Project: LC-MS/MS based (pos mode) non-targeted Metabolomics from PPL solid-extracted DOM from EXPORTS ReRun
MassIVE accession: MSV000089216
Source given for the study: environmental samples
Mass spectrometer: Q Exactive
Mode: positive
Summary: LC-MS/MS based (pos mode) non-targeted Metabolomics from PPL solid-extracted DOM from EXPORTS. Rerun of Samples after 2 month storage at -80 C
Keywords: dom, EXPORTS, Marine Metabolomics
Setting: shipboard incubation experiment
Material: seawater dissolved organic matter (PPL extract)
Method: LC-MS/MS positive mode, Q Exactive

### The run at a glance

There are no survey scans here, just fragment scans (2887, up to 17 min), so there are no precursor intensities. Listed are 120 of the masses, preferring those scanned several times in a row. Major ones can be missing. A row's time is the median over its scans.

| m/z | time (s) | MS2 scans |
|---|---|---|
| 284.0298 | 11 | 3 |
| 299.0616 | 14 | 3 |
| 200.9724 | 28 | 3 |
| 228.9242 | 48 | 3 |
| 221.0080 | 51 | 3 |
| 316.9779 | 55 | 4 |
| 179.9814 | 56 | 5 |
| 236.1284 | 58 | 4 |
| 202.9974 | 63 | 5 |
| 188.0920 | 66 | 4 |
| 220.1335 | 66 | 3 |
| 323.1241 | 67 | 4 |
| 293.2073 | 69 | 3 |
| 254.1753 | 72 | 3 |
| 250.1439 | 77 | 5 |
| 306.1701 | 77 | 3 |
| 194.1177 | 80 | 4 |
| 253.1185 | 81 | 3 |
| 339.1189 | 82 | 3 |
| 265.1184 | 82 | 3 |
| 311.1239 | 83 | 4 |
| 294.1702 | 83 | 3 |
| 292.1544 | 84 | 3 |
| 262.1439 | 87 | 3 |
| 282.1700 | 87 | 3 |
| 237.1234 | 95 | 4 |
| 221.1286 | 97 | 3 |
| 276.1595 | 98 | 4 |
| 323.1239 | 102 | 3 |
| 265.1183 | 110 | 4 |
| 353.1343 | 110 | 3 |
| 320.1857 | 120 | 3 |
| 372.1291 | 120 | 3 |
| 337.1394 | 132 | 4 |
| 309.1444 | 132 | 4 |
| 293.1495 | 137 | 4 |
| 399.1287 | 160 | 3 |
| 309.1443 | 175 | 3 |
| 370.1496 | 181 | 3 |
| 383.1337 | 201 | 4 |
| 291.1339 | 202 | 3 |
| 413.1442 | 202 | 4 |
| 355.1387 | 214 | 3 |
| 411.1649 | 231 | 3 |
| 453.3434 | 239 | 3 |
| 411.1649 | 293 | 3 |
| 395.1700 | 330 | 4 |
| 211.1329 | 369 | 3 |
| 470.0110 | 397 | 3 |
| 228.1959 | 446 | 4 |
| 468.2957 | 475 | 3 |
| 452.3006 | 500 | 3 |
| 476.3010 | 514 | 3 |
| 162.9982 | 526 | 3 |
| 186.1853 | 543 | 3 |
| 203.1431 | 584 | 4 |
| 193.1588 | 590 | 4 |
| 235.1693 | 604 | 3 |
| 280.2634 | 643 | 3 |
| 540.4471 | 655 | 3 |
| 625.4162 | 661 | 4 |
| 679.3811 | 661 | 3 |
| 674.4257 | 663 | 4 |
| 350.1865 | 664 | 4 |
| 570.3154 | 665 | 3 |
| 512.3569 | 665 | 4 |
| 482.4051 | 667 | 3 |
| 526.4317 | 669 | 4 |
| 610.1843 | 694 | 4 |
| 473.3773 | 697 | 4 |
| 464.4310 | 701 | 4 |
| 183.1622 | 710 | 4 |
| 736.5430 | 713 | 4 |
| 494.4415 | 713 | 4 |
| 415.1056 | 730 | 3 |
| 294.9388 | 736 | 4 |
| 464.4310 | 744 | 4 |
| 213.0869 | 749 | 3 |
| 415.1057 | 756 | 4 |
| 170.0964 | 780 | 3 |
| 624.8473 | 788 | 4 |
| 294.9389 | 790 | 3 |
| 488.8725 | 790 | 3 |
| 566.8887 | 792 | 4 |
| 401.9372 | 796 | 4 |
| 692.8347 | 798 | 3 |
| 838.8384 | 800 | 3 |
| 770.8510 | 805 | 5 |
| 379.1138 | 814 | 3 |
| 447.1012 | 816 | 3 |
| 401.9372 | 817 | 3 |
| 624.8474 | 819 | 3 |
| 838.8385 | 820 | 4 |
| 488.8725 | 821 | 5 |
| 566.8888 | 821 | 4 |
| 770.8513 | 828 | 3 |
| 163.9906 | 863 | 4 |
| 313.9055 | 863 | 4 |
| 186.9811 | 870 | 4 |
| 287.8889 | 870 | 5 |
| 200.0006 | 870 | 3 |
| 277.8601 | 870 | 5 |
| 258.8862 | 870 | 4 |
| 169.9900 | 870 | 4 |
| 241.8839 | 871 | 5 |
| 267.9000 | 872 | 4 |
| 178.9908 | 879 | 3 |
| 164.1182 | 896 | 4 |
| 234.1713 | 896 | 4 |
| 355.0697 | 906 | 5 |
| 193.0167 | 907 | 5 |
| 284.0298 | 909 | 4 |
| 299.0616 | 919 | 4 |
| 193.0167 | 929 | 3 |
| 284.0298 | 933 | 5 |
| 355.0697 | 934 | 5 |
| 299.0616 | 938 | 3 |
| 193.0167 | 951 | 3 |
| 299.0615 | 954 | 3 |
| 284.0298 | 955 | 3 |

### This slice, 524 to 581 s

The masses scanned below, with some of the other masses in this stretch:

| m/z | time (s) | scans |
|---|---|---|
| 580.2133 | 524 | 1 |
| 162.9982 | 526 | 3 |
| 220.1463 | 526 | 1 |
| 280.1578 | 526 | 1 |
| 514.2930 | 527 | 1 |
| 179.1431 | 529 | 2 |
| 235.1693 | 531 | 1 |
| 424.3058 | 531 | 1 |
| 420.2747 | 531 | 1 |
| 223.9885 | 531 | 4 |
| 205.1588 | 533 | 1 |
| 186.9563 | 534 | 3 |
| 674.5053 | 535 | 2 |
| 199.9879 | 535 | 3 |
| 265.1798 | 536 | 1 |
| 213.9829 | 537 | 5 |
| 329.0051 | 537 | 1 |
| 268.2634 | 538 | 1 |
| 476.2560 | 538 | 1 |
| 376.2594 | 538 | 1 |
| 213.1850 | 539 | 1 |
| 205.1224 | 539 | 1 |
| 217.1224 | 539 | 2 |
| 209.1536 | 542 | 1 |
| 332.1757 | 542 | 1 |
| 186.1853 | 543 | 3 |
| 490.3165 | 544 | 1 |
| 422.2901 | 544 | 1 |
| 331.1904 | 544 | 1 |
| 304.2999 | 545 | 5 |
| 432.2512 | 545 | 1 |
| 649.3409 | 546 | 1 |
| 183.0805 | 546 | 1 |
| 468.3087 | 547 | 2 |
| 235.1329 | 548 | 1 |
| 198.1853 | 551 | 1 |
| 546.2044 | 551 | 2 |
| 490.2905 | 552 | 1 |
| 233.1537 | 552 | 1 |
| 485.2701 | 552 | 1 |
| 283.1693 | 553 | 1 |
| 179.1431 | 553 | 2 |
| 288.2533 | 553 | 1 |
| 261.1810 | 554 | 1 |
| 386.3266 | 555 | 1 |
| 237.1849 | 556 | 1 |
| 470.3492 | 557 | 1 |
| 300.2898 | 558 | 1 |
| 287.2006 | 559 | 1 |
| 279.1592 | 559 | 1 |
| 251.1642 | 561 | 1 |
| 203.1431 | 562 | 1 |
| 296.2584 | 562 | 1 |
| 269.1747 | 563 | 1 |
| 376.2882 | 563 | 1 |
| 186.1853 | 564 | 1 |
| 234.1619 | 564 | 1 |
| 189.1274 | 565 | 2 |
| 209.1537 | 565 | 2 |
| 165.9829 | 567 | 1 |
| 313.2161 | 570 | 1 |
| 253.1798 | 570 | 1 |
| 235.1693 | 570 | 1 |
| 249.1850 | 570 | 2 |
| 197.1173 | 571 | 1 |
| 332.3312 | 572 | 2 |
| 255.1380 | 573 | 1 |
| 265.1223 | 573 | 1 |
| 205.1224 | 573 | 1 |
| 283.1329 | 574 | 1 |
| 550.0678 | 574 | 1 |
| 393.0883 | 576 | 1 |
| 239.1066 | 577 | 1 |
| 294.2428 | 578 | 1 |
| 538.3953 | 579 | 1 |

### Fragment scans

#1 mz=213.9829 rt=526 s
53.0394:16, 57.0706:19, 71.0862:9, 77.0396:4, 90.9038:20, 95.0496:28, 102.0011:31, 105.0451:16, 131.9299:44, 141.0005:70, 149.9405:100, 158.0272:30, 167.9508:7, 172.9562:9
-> Likely inorganic or metal-containing ion. A better scan would help confirm this.

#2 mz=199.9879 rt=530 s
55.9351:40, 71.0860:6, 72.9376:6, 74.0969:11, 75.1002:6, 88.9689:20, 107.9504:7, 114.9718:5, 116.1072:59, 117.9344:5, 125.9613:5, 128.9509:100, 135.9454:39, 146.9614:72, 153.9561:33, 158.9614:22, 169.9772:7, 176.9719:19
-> Likely inorganic or metal-containing ion.

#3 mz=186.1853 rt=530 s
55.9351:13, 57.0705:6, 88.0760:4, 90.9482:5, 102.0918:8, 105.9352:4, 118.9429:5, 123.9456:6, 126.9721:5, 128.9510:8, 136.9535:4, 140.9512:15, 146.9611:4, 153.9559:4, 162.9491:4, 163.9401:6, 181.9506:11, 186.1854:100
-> The ion is C11H24NO+.

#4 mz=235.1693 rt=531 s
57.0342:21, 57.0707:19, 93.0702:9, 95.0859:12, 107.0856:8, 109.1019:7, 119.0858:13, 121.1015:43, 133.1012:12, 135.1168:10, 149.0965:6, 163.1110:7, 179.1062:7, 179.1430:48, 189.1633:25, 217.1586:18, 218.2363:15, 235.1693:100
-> C15H23O2+; most likely C15H22O2 as [M+H]+. No structure assigned.

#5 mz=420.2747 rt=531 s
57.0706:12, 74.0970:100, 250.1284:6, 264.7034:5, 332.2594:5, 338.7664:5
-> Tentative composition C24H38NO5+.
Candidates for C24H37NO5 [M+H]+, with the chance of each: CCOC(Cc1ccc(OC(C)C(=O)N(CC(C)C)C2CCCCC2)cc1)C(=O)O 11%; other 89%

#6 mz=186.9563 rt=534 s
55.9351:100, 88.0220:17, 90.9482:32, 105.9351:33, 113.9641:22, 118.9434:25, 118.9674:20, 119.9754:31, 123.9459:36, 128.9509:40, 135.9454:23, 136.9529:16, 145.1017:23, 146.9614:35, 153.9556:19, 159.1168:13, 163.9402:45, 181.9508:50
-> Likely inorganic or metal-containing ion.

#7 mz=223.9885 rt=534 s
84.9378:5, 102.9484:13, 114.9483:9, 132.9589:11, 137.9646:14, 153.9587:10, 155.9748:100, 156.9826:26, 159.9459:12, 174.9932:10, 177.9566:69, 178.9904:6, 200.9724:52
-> Likely inorganic or metal-containing ion.

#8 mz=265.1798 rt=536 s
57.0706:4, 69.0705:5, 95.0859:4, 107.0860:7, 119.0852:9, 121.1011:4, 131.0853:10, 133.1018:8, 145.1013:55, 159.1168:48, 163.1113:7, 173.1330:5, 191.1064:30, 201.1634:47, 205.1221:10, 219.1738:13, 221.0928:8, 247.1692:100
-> C16H25O3+; most likely C16H24O3 as [M+H]+. No structure assigned.

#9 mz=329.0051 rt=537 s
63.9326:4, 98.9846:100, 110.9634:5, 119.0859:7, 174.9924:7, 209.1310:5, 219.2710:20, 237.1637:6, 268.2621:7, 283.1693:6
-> Tentative composition C9H19Cl3O4P+. What was isolated is the M+2 isotope of that ion.

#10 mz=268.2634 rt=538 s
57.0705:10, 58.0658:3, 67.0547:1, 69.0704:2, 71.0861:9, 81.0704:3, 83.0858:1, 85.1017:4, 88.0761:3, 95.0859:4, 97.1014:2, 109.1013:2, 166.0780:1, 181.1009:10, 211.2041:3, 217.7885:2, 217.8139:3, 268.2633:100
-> The ion is C17H34NO+.
Candidates for C17H35NO2 [M+H-H2O]+, with the chance of each: N-(2-hydroxypropyl)tetradecanamide, CCCCCCCCCCCCCC(=O)NCC(C)O 16%; other 84%

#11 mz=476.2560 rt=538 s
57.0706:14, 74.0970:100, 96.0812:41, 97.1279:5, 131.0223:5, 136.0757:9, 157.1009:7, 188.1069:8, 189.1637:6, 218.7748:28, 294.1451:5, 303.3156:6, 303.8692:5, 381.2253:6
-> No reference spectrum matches. No formula scored well. Fragments with one fitting formula: 136.0757 C8H10NO+, 96.0812 C6H10N+, 74.0970 C4H12N+.

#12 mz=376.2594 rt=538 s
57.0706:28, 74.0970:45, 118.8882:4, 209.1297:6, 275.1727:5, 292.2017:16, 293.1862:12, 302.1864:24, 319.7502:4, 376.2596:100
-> [M+H]+ of C21H33N3O3; best candidate, uncertain: CC(C)(C)C(=O)Nc1cc(NC(=O)C(C)(C)C)cc(NC(=O)C(C)(C)C)c1. Class: Benzene and substituted derivatives.
Candidates for C21H33N3O3 [M+H]+, with the chance of each: CC(C)(C)C(=O)Nc1cc(NC(=O)C(C)(C)C)cc(NC(=O)C(C)(C)C)c1 52%; N-[3,5-bis(2-methylbutanoylamino)phenyl]-2-methylbutanamide, CCC(C)C(=O)Nc1cc(NC(=O)C(C)CC)cc(NC(=O)C(C)CC)c1 9%; other 39%

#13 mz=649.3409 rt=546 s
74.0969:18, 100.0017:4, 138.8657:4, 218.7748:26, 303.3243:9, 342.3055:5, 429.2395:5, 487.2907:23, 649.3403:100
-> The ion is C29H54NaO14+. Another ion of the same compound would help confirm this.

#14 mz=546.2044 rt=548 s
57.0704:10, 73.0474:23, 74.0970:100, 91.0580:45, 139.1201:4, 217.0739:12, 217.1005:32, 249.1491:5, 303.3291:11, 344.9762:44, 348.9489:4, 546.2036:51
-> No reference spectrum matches. No formula scored well. Fragments with one fitting formula: 74.0970 C4H12N+, 57.0704 C4H9+.

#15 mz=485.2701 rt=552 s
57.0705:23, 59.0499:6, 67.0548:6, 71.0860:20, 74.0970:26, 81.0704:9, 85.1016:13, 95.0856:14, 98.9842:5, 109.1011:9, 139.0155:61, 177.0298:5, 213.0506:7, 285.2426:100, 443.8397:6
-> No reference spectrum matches. No formula scored well. Fragments with one fitting formula: 109.1011 C8H13+, 95.0856 C7H11+, 85.1016 C6H13+, 74.0970 C4H12N+, 71.0860 C5H11+.

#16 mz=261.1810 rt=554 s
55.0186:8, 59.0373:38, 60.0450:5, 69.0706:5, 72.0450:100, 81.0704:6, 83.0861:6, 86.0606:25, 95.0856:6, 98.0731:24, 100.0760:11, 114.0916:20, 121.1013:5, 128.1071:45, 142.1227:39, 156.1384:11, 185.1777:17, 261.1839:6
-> C12H25N2O4+; most likely C12H24N2O4 as [M+H]+. No structure assigned.

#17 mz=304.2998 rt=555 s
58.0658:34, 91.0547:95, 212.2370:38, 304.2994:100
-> [M]+ of C21H38N: Benzododecinium, CCCCCCCCCCCC[N+](C)(C)Cc1ccccc1, or an isomer much like it. Class: Benzene and substituted derivatives.

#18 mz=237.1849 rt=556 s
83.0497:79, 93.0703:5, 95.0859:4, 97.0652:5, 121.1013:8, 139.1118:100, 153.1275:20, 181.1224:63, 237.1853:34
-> The ion is C15H25O2+.

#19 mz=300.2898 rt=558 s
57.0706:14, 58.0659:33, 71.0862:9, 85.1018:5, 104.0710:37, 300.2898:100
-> The ion is C18H38NO2+.
Candidates, with the chance of each: laurcetium, CCCCCCCCCCCC[N+](C)(C)CC(=O)OCC as [M]+ 6%; carboxymethyl-dimethyl-tetradecylazanium, CCCCCCCCCCCCCC[N+](C)(C)CC(=O)O as [M+H]+ 4%; other 90%

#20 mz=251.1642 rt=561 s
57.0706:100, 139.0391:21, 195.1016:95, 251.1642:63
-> Putatively 3,5-Di-Tert-Butyl-4-Hydroxybenzoic Acid (C15H22O3, [M+H]+): c1(O)c(C(C)(C)C)cc(C(=O)O)cc1C(C)(C)C. Compound class: Benzenoids / Benzene and substituted derivatives.

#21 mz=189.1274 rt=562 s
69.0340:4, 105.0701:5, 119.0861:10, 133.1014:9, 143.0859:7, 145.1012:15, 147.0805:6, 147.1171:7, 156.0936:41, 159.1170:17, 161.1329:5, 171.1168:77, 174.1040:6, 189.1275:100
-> The ion is C13H17O+.

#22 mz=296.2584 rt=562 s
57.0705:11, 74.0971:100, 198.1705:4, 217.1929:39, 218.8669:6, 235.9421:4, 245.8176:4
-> The ion is C18H34NO2+.

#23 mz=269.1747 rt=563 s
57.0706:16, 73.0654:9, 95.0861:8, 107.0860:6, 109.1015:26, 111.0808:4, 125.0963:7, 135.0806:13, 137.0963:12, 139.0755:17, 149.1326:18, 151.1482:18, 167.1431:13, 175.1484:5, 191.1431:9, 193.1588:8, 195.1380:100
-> C15H25O4+; most likely C15H24O4 as [M+H]+. No structure assigned.

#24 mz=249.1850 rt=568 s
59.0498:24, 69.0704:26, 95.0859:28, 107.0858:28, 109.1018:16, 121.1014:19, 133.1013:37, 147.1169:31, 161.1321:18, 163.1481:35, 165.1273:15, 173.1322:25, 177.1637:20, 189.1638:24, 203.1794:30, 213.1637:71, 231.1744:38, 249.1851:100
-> The ion is C16H25O2+.

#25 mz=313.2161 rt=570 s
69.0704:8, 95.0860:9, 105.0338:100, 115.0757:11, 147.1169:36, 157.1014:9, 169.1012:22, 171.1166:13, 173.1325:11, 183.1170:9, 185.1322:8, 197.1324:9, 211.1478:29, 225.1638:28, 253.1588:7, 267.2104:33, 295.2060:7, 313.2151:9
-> The ion is C21H29O2+.

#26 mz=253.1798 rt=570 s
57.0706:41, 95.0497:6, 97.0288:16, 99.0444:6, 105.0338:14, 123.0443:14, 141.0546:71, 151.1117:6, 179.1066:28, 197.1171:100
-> C15H25O3+; most likely C15H24O3 as [M+H]+. No structure assigned.
Candidates for C15H24O3 [M+H]+, with the chance of each: 5,7-ditert-butyl-8-oxabicyclo[3.2.1]octane-3,6-dione, CC(C)(C)C1C(=O)C2(C(C)(C)C)CC(=O)CC1O2 9%; CC(C)(C)CC(=O)C=CC=CC(=O)OC(C)(C)C (in silico) 4%; other 87%

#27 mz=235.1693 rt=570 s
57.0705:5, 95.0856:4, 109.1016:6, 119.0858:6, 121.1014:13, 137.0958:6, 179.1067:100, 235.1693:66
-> C15H23O2+; most likely C15H22O2 as [M+H]+. No structure assigned.
Candidates for C15H22O2 [M+H]+, with the chance of each: 3,5-Ditert-butyl-4-hydroxybenzaldehyde, CC(C)(C)c1cc(C=O)cc(C(C)(C)C)c1O 16%; other 84%

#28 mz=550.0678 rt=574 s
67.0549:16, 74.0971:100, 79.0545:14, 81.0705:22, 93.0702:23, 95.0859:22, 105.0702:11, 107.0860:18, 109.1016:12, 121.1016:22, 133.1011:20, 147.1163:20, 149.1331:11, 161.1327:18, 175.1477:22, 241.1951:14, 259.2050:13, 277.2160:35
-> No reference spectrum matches. No formula scored well. Fragments with one fitting formula: 121.1016 C9H13+, 95.0859 C7H11+, 93.0702 C7H9+, 81.0705 C6H9+, 74.0971 C4H12N+.

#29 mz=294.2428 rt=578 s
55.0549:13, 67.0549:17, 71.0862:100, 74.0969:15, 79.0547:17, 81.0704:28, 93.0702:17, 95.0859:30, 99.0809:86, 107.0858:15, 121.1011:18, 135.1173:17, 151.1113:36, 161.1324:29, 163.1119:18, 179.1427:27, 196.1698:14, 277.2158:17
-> A weak lead: FA 18:3;O amide, C18H31NO2, [M+H]+.

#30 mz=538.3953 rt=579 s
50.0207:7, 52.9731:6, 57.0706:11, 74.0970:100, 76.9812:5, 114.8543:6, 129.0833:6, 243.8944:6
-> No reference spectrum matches. Ranked ion formulas (unconfirmed): C27H56NO9+ 0.18. Fragments with one fitting formula: 74.0970 C4H12N+.

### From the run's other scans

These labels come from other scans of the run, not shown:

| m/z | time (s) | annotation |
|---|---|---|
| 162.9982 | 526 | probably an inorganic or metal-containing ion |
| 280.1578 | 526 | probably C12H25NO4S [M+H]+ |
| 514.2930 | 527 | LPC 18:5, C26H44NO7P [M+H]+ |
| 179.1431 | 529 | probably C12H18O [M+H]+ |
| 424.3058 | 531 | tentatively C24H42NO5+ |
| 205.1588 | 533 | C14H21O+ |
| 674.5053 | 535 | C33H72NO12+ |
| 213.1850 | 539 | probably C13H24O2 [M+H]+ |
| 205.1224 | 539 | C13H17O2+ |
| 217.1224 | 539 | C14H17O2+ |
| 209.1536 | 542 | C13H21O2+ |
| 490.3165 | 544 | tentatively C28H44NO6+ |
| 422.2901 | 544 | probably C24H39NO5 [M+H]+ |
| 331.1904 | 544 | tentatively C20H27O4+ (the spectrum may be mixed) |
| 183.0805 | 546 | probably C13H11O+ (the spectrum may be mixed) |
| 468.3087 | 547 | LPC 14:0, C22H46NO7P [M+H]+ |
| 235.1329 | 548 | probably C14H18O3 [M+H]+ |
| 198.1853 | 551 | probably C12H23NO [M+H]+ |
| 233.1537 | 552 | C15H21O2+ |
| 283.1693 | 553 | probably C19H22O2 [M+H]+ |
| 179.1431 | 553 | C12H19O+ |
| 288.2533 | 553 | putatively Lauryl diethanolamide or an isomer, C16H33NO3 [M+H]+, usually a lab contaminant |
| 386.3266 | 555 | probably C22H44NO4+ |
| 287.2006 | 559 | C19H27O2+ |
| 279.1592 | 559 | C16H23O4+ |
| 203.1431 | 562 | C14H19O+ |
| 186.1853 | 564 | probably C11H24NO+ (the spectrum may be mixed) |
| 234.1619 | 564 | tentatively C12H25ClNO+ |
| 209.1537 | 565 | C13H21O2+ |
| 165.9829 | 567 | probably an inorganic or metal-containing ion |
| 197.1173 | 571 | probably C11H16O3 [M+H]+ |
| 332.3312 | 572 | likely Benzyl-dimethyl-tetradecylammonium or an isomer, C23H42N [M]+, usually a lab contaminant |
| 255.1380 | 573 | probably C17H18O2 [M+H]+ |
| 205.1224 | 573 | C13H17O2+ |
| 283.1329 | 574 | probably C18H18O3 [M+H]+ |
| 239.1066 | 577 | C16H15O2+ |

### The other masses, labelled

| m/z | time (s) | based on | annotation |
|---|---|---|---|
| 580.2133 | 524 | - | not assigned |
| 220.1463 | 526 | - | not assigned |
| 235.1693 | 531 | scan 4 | probably C15H22O2 [M+H]+ |
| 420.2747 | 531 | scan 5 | tentatively C24H38NO5+ |
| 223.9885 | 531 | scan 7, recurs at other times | probably an inorganic or metal-containing ion (perhaps background, or a peak's tail) |
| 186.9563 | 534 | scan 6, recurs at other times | probably an inorganic or metal-containing ion (perhaps background, or a peak's tail) |
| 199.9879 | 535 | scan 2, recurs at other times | probably an inorganic or metal-containing ion (perhaps background, or a peak's tail) |
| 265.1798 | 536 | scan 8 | probably C16H24O3 [M+H]+ |
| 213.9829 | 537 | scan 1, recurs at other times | probably an inorganic or metal-containing ion (perhaps background, or a peak's tail) |
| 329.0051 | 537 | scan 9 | perhaps an isotope peak of C9H19Cl3O4P+ |
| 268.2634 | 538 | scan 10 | C17H34NO+ |
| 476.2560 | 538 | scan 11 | not assigned |
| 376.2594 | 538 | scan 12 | tentatively CC(C)(C)C(=O)Nc1cc(NC(=O)C(C)(C)C)cc(NC(=O)C(C)(C)C)c1, C21H33N3O3 [M+H]+, usually a lab contaminant |
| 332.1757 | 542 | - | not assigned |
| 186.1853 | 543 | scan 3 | probably C11H24NO+ |
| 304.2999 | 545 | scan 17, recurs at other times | Benzododecinium or an isomer, C21H38N [M]+, usually a lab contaminant (perhaps background, or a peak's tail) |
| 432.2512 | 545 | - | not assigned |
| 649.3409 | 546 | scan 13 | probably C29H54NaO14+ |
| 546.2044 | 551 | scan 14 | not assigned |
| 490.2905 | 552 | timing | probably [M+Na]+ of the molecule that gives 468.3087 (LPC 14:0) |
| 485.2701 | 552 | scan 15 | not assigned |
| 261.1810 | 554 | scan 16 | probably C12H24N2O4 [M+H]+ |
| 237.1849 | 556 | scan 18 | C15H25O2+ |
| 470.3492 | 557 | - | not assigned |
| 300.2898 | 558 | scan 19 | C18H38NO2+ |
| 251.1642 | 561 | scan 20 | putatively 3,5-Di-Tert-Butyl-4-Hydroxybenzoic Acid, C15H22O3 [M+H]+, usually a lab contaminant |
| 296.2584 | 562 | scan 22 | C18H34NO2+ |
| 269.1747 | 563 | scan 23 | probably C15H24O4 [M+H]+ |
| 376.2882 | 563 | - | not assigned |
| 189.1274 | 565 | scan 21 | C13H17O+ |
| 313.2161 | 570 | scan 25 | C21H29O2+ |
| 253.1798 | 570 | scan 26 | probably C15H24O3 [M+H]+ |
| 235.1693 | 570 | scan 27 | probably C15H22O2 [M+H]+ |
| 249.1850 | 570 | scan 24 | C16H25O2+ |
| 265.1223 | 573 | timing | probably [M+H-H2O]+ of the molecule that gives 283.1329 (C18H18O3) |
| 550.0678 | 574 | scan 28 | not assigned |
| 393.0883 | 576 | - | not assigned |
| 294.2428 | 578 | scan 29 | tentatively FA 18:3;O amide, C18H31NO2 [M+H]+ |
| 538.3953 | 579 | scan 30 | not assigned |

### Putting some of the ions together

- At 547 s, 2 masses probably come from one molecule, LPC 14:0 (C22H46NO7P): 468.3087 [M+H]+ and 490.2905 [M+Na]+.
- At 574 s, 2 masses probably come from one molecule, C18H18O3: 283.1329 [M+H]+ and 265.1223 [M+H-H2O]+.